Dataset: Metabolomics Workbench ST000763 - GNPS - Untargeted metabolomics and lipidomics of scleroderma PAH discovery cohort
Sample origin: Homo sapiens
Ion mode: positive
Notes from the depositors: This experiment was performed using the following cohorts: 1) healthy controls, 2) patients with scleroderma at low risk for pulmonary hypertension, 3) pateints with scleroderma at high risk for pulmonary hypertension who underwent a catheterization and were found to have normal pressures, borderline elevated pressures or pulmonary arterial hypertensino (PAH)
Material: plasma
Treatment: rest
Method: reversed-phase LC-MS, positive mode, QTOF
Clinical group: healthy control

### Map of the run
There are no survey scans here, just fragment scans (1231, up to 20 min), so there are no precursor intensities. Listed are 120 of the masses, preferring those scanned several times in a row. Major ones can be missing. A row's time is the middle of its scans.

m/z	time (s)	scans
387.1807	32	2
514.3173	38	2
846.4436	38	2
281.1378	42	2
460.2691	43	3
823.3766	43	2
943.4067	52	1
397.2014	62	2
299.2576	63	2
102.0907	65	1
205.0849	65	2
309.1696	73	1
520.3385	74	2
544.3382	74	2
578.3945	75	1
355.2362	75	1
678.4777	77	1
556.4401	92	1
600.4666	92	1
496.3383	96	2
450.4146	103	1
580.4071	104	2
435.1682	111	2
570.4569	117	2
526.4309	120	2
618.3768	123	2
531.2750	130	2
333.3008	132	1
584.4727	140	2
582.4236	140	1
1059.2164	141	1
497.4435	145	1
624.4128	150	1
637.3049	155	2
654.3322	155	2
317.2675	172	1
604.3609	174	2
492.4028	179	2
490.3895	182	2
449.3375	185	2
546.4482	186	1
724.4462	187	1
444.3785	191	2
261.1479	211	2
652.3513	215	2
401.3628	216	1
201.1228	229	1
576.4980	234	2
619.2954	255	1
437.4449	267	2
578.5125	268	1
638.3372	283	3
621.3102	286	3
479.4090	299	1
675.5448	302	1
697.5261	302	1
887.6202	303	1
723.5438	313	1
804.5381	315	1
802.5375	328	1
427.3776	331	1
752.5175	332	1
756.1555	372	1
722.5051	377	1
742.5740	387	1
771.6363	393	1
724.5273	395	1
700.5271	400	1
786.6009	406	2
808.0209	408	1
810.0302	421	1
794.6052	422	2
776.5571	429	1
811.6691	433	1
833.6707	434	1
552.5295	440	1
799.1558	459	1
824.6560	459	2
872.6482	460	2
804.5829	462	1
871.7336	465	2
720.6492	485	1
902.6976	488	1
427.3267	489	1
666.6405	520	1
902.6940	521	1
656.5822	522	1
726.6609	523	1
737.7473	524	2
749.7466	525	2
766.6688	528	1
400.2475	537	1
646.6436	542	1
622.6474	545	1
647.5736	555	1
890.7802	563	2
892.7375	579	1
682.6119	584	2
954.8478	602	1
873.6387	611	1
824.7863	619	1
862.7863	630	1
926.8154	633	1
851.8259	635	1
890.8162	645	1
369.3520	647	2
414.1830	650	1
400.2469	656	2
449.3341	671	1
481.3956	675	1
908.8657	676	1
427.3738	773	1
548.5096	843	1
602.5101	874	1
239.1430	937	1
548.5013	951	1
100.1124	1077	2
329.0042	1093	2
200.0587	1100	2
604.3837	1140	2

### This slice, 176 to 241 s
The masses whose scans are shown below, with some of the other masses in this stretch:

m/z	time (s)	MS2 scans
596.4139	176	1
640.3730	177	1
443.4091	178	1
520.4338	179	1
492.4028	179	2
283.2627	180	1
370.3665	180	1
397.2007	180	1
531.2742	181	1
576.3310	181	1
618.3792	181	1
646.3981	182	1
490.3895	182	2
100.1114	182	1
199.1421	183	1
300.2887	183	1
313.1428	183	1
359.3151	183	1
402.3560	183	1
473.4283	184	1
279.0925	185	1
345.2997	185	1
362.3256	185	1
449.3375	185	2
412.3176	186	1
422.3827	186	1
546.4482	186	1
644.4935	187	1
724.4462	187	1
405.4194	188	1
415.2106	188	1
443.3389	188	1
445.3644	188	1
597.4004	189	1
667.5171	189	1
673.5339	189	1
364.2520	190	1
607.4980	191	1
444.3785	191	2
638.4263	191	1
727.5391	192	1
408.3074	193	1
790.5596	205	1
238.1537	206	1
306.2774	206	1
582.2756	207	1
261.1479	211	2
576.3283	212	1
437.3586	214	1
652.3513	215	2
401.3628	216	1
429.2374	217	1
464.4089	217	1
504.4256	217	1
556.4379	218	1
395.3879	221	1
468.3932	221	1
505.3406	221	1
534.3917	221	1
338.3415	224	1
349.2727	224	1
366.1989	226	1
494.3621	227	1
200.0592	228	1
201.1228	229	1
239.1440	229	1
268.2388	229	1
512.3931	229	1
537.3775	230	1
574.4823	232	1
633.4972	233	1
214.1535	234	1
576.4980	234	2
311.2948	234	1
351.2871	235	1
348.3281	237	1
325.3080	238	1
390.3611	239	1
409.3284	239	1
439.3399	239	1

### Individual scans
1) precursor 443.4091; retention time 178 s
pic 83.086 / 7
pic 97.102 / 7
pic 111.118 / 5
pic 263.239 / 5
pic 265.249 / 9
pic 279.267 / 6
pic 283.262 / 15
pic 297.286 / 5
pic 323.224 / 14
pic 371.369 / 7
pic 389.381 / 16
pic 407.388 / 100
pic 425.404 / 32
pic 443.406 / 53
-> Ion C27H55O4+, likely [M+H]+ of C27H54O4; structure open. Estimated probability 0.95. Class: Fatty Acyls.
Peaks:
- 83.086 = C6H11+
- 97.102 = C7H13+
- 111.118 = C8H15+
- 283.262 = C18H35O2+
- 371.369 = C27H47+
- 389.381 = C27H49O+
- 407.388 = C27H51O2+
- 443.406 = precursor
Candidates for C27H54O4 [M+H]+, with the chance of each:
- 17,20-dihydroxyheptacosanoic acid, CCCCCCCC(O)CCC(O)CCCCCCCCCCCCCCCC(=O)O: 21%
- 10,13-dihydroxyheptacosanoic acid, CCCCCCCCCCCCCCC(O)CCC(O)CCCCCCCCC(=O)O: 8%
- 18,21-dihydroxyheptacosanoic acid, CCCCCCC(O)CCC(O)CCCCCCCCCCCCCCCCC(=O)O: 7%
- 16,19-dihydroxyheptacosanoic acid, CCCCCCCCC(O)CCC(O)CCCCCCCCCCCCCCC(=O)O: 5%
- something else: 59%

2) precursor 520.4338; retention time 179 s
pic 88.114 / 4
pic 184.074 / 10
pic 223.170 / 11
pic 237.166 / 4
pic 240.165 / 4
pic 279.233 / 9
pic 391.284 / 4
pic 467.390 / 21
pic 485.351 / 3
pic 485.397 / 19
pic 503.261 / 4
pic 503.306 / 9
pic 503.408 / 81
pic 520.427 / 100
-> Mass differences fit NH3 to 503.408, H2O + NH3 to 485.397. Tentative formulas, best first: C32H58NO4+ 0.88. Assuming C32H58NO4+: fragment formulas: 503.408 C32H55O4+, 485.397 C32H53O3+, 467.390 C32H51O2+, 391.284 C24H39O4+, 279.233 C18H31O2+, 223.170 C14H23O2+. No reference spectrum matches.

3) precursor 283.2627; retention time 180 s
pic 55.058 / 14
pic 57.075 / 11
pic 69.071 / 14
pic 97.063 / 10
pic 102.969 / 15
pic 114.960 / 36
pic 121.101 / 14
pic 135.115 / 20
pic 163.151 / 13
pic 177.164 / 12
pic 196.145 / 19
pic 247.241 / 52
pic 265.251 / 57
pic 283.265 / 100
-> The ion is C18H35O2+. A better scan would help confirm this.

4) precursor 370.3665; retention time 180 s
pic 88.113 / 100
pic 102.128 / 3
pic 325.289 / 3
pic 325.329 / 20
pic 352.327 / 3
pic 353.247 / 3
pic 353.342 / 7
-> The ion is C23H48NO2+. A better scan would help confirm this. Estimated probability 0.96.
Peaks:
- 88.113 = C5H14N+
- 353.342 = C23H45O2+

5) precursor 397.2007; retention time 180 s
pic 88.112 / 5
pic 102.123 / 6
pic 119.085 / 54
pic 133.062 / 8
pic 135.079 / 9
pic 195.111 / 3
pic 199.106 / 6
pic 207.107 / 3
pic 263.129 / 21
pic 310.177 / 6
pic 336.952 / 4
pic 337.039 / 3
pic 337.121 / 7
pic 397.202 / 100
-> The ion is C24H29O5+. A better scan would help confirm this. Estimated probability 0.96.
Peaks:
- 119.085 = C9H11+
- 263.129 = C15H19O4+
- 397.202 = precursor

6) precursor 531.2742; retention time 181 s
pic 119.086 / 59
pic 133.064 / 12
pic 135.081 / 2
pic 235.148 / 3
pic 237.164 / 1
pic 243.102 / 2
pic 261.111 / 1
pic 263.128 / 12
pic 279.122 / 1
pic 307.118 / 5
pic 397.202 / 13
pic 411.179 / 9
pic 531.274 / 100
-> Low-mass fragments fit 119.086 C9H11+. Tentative formulas, best first: C33H39O6+ 0.28. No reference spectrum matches.

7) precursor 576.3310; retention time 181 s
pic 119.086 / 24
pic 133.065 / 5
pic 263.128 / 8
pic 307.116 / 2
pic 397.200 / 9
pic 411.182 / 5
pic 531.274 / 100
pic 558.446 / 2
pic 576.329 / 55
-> Mass differences fit C2H7N to 531.274. Low-mass fragments fit 119.086 C9H11+. Tentative formulas, best first: C35H46NO6+ 0.22. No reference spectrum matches.

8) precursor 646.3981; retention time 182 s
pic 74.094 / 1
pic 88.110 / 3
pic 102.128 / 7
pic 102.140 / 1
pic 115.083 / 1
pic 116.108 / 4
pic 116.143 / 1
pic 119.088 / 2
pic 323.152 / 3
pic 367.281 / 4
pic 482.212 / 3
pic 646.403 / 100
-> Low-mass fragments fit 116.143 C7H18N+, 116.108 C6H14NO+, 102.128 C6H16N+. No confident formula. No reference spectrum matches.

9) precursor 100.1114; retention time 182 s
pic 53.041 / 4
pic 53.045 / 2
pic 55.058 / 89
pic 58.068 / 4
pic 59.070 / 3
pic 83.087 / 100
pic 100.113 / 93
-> The ion is C6H14N+. A better scan would help confirm this. Estimated probability 0.95.
Peaks:
- 83.087 = C6H11+
- 100.113 = precursor

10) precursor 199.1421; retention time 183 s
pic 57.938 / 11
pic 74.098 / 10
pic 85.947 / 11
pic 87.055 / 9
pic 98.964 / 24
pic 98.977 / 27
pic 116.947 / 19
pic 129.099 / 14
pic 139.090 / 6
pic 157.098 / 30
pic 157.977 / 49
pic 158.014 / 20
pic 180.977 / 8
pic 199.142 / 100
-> Low-mass fragments fit 87.055 C3H7N2O+. No confident formula. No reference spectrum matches.

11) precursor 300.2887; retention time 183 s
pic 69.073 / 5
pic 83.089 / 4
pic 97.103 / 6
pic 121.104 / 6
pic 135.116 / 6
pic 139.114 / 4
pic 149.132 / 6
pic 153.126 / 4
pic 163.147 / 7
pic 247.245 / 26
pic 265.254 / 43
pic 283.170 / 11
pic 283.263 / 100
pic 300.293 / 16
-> The ion is C18H38NO2+. A better scan would help confirm this. Estimated probability 0.93.
Peaks:
- 149.132 = C11H17+
- 265.254 = C18H33O+
- 283.263 = C18H35O2+
- 300.293 = precursor

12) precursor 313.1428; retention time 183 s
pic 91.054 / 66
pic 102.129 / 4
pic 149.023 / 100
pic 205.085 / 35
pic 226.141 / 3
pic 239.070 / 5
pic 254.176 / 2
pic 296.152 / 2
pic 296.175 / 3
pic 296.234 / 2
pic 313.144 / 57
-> [M+H]+ of C19H20O4; probably Benzyl butyl phthalate, CCCCOC(=O)c1ccccc1C(=O)OCc1ccccc1 or a near isomer. Estimated probability 0.81. Class: Benzene and substituted derivatives.
Peaks:
- 91.054 = C7H7+
- 149.023 = C8H5O3+
- 205.085 = C12H13O3+
- 239.070 = C15H11O3+
- 313.144 = precursor
Candidates for C19H20O4 [M+H]+, with the chance of each:
- Benzyl butyl phthalate, CCCCOC(=O)c1ccccc1C(=O)OCc1ccccc1: 45%
- something else: 55%

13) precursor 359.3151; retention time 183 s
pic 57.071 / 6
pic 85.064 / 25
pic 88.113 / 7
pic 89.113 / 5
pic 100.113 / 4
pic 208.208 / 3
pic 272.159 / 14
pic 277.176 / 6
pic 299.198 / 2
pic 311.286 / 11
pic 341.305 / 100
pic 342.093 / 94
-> Likely the lipid MG 18:0 (C21H42O4, [M+H]+).

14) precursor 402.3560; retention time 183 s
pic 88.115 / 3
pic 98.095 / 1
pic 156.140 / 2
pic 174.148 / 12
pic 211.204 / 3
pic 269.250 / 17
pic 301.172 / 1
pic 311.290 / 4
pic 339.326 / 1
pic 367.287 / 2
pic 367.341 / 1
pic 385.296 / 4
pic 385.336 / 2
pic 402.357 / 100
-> Tentative composition C23H48NO4+. A better scan would help confirm this.

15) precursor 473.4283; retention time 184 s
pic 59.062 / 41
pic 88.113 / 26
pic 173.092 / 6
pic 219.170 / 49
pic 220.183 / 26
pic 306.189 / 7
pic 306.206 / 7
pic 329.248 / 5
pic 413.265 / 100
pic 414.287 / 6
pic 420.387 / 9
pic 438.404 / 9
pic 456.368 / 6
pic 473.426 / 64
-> Low-mass fragments fit 173.092 C7H13N2O3+, 88.113 C5H14N+. No confident formula. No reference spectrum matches.

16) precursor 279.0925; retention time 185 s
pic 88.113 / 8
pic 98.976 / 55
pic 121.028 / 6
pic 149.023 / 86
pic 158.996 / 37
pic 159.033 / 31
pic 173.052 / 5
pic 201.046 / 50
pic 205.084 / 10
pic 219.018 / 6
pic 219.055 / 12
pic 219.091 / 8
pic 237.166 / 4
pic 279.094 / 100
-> The ion is C18H16OP+. Some main peaks are unassigned, so the spectrum may be mixed.

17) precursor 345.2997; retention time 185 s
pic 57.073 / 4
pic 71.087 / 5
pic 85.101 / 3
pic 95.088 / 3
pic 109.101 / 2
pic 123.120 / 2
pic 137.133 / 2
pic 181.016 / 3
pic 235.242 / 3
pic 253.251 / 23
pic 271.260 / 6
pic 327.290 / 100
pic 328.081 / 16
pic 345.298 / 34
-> Tentatively the lipid MG 17:0 (C20H40O4, [M+H]+). Estimated probability 0.62.
Peaks:
- 253.251 = C17H33O+
- 327.290 = C20H39O3+
- 345.298 = precursor

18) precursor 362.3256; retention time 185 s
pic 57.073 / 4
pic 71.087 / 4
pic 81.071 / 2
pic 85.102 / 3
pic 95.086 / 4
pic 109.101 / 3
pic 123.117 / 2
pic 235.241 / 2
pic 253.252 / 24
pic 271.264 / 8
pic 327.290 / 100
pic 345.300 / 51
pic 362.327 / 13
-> Appears at about the same time as scan 17, and together they fit one molecule, C20H40O4, as [M+H]+ there and [M+NH4]+ here. Likely the lipid MG 17:0 (C20H40O4, [M+NH4]+). Estimated probability 0.83.
Peaks:
- 95.086 = C7H11+
- 253.252 = C17H33O+
- 271.264 = C17H35O2+
- 327.290 = C20H39O3+
- 345.300 = C20H41O4+
- 362.327 = precursor

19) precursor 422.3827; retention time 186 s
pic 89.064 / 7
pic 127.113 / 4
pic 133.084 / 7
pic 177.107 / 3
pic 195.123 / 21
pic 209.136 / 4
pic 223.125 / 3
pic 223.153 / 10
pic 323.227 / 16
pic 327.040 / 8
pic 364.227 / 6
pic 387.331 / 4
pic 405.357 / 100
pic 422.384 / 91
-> Tentative composition C23H52NO5+. A better scan would help confirm this. Estimated probability 0.71.
Peaks:
- 195.123 = C8H19O5+
- 223.153 = C10H23O5+
- 405.357 = C23H49O5+
- 422.384 = precursor
Candidates for C23H48O5 [M+NH4]+, with the chance of each:
- 2-[2-[2-(2-pentadecoxyethoxy)ethoxy]ethoxy]ethanol, CCCCCCCCCCCCCCCOCCOCCOCCOCCO: 24%
- something else: 76%

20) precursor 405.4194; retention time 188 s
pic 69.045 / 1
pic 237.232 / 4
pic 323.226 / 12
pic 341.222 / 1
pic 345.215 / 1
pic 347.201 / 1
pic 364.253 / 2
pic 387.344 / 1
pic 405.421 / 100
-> Tentative composition C27H53N2+.

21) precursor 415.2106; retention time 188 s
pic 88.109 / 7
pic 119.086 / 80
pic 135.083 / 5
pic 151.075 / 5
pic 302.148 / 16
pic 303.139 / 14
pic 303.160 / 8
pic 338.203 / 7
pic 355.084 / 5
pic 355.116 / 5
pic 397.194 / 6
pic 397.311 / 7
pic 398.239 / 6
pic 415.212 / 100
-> Tentative composition C24H31O6+. A better scan would help confirm this. Estimated probability 0.66.
Peaks:
- 119.086 = C9H11+
- 151.075 = C9H11O2+
- 303.139 = C21H19O2+
- 303.160 = C18H23O4+
- 415.212 = precursor

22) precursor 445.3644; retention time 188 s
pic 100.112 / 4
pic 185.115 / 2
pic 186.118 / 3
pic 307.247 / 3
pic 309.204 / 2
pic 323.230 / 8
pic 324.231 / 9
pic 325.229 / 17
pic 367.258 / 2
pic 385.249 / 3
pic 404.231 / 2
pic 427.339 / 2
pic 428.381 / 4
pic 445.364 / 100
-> Tentative composition C27H50NaO3+. This ion alone may not settle the call.

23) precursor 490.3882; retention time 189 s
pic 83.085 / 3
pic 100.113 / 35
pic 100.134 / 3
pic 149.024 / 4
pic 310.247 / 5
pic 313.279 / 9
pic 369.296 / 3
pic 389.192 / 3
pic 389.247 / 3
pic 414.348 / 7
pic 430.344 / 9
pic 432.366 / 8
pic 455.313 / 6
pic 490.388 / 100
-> Ion C30H52NO4+, likely [M+H]+ of C30H51NO4; structure open. Estimated probability 0.83. Class: Steroids and steroid derivatives. A better scan would help confirm this.
Peaks:
- 83.085 = C6H11+
- 100.113 = C6H14N+
- 149.024 = C8H5O3+
- 414.348 = C28H46O2+•
- 430.344 = C28H46O3+•
- 490.388 = precursor

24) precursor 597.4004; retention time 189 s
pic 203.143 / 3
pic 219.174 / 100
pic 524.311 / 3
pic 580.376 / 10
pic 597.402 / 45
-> Mass differences fit NH3 to 580.376. Tentative formulas, best first: C34H53N4O5+ 0.38. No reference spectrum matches.

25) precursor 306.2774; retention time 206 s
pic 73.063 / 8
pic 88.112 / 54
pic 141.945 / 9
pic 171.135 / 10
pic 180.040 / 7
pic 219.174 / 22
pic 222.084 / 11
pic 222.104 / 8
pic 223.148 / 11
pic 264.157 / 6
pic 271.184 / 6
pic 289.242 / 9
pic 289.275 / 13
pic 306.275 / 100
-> Tentative composition C18H37NNaO+. This ion alone may not settle the call.

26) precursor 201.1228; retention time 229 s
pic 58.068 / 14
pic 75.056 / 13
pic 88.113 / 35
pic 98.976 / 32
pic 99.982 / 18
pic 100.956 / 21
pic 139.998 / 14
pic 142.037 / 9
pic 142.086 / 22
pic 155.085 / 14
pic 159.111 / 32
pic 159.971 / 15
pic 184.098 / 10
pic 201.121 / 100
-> Mass differences fit NH3 to 184.098. Low-mass fragments fit 88.113 C5H14N+, 75.056 C2H7N2O+. No confident formula. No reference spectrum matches.

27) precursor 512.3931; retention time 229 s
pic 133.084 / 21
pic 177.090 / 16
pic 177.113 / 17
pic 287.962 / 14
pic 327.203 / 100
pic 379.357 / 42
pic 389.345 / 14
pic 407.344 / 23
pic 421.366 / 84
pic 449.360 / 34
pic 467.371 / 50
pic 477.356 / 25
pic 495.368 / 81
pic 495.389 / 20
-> The ion is C29H54NO6+. A better scan would help confirm this. Estimated probability 0.91.
Peaks:
- 327.203 = C17H29NO5+•
- 379.357 = C25H47O2+
- 421.366 = C27H49O3+
- 449.360 = C28H49O4+
- 467.371 = C28H51O5+
- 477.356 = C29H49O5+
- 495.368 = C29H51O6+
- 495.389 = C29H53NO5+•

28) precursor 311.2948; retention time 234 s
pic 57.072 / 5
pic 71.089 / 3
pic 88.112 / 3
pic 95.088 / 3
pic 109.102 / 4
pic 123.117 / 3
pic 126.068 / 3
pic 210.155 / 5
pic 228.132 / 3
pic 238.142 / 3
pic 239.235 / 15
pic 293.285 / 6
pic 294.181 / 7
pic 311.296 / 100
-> Mass differences fit H2O to 293.285. Low-mass fragments fit 123.117 C9H15+, 109.102 C8H13+, 88.112 C5H14N+. No confident formula. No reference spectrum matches.

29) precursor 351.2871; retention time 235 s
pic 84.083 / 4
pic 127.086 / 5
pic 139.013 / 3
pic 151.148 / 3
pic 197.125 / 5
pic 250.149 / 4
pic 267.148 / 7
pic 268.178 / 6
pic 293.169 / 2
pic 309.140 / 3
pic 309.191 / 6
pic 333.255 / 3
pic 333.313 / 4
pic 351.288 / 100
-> Low-mass fragments fit 151.148 C11H19+, 139.013 C5H3N2O3+. No confident formula. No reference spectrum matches.

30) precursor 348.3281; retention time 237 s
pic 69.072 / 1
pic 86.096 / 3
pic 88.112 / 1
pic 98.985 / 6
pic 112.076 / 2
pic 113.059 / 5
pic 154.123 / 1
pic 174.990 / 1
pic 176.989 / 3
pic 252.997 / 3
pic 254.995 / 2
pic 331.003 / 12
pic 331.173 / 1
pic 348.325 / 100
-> Low-mass fragments fit 154.123 C9H16NO+, 88.112 C5H14N+, 86.096 C5H12N+. No confident formula. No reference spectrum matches.

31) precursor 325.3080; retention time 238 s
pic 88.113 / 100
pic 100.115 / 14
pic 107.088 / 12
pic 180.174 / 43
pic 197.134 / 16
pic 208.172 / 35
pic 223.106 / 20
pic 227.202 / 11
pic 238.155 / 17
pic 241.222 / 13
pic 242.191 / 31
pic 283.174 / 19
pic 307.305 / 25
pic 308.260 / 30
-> Tentative composition C21H41O2+. A better scan would help confirm this.

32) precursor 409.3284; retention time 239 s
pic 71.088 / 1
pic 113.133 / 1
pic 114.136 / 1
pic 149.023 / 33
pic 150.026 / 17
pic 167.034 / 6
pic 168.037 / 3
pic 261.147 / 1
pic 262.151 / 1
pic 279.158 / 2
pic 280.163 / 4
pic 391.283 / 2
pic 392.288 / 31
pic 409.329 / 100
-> The ion is C23H46NaO4+. This ion alone may not settle the call.

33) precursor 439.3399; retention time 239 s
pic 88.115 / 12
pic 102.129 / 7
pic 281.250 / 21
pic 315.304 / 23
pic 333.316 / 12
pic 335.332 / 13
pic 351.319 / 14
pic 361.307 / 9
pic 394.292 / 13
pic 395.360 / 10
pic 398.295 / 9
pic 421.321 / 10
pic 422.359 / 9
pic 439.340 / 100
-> Tentative composition C26H47O5+. A better scan would help confirm this.

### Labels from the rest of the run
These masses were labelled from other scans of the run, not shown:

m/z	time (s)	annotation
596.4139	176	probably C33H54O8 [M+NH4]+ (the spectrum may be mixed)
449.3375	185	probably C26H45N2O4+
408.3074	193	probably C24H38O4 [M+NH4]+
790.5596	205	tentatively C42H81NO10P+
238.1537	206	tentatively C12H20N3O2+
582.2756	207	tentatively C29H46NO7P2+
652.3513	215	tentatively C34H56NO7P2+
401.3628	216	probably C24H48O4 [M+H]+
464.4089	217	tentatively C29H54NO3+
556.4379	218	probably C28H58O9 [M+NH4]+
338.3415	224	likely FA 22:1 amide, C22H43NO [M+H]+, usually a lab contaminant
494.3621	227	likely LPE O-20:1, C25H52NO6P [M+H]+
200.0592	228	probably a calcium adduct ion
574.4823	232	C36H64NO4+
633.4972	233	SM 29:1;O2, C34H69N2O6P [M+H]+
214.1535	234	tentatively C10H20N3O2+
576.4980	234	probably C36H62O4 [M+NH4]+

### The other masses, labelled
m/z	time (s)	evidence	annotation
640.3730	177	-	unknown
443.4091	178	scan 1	probably C27H54O4 [M+H]+
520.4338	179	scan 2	unknown
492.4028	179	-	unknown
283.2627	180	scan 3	probably C18H35O2+
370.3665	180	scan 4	probably C23H48NO2+
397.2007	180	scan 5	probably C24H29O5+
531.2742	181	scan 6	unknown
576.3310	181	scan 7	unknown
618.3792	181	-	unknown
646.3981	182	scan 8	unknown
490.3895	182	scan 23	probably C30H51NO4 [M+H]+
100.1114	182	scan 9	probably C6H14N+
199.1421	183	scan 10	unknown
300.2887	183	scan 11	probably C18H38NO2+
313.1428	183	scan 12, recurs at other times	likely Benzyl butyl phthalate or an isomer, C19H20O4 [M+H]+, usually a lab contaminant (perhaps background, or a peak's tail)
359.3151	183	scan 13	likely MG 18:0, C21H42O4 [M+H]+
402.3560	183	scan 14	tentatively C23H48NO4+
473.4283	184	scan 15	unknown
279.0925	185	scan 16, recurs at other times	probably C18H16OP+ (the spectrum may be mixed) (perhaps background, or a peak's tail)
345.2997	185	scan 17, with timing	probably [M+H]+ of the molecule that gives 362.3256 (likely MG 17:0)
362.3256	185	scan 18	likely MG 17:0, C20H40O4 [M+NH4]+
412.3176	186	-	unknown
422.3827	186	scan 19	tentatively C23H52NO5+
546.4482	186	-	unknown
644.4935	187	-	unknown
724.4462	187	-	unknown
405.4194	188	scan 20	tentatively C27H53N2+
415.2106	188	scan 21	tentatively C24H31O6+
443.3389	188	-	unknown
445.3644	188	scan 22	tentatively C27H50NaO3+
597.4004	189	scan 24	unknown
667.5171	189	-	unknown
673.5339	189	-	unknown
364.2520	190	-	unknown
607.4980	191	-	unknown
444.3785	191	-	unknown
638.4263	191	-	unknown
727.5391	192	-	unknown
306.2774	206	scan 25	tentatively C18H37NNaO+
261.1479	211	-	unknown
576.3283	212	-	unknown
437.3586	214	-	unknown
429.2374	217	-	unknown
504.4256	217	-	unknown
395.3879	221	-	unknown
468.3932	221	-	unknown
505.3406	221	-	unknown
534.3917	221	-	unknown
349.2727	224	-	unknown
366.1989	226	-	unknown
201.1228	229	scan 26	unknown
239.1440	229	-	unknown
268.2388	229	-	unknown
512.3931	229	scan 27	probably C29H54NO6+
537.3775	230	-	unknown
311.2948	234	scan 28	unknown
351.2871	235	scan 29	unknown
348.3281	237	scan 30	unknown
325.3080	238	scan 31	tentatively C21H41O2+
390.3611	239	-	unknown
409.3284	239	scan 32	probably C23H46NaO4+
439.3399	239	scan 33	tentatively C26H47O5+

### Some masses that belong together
- At 185 s, 2 masses probably come from one molecule, likely MG 17:0 (C20H40O4): 362.3256 [M+NH4]+ and 345.2997 [M+H]+.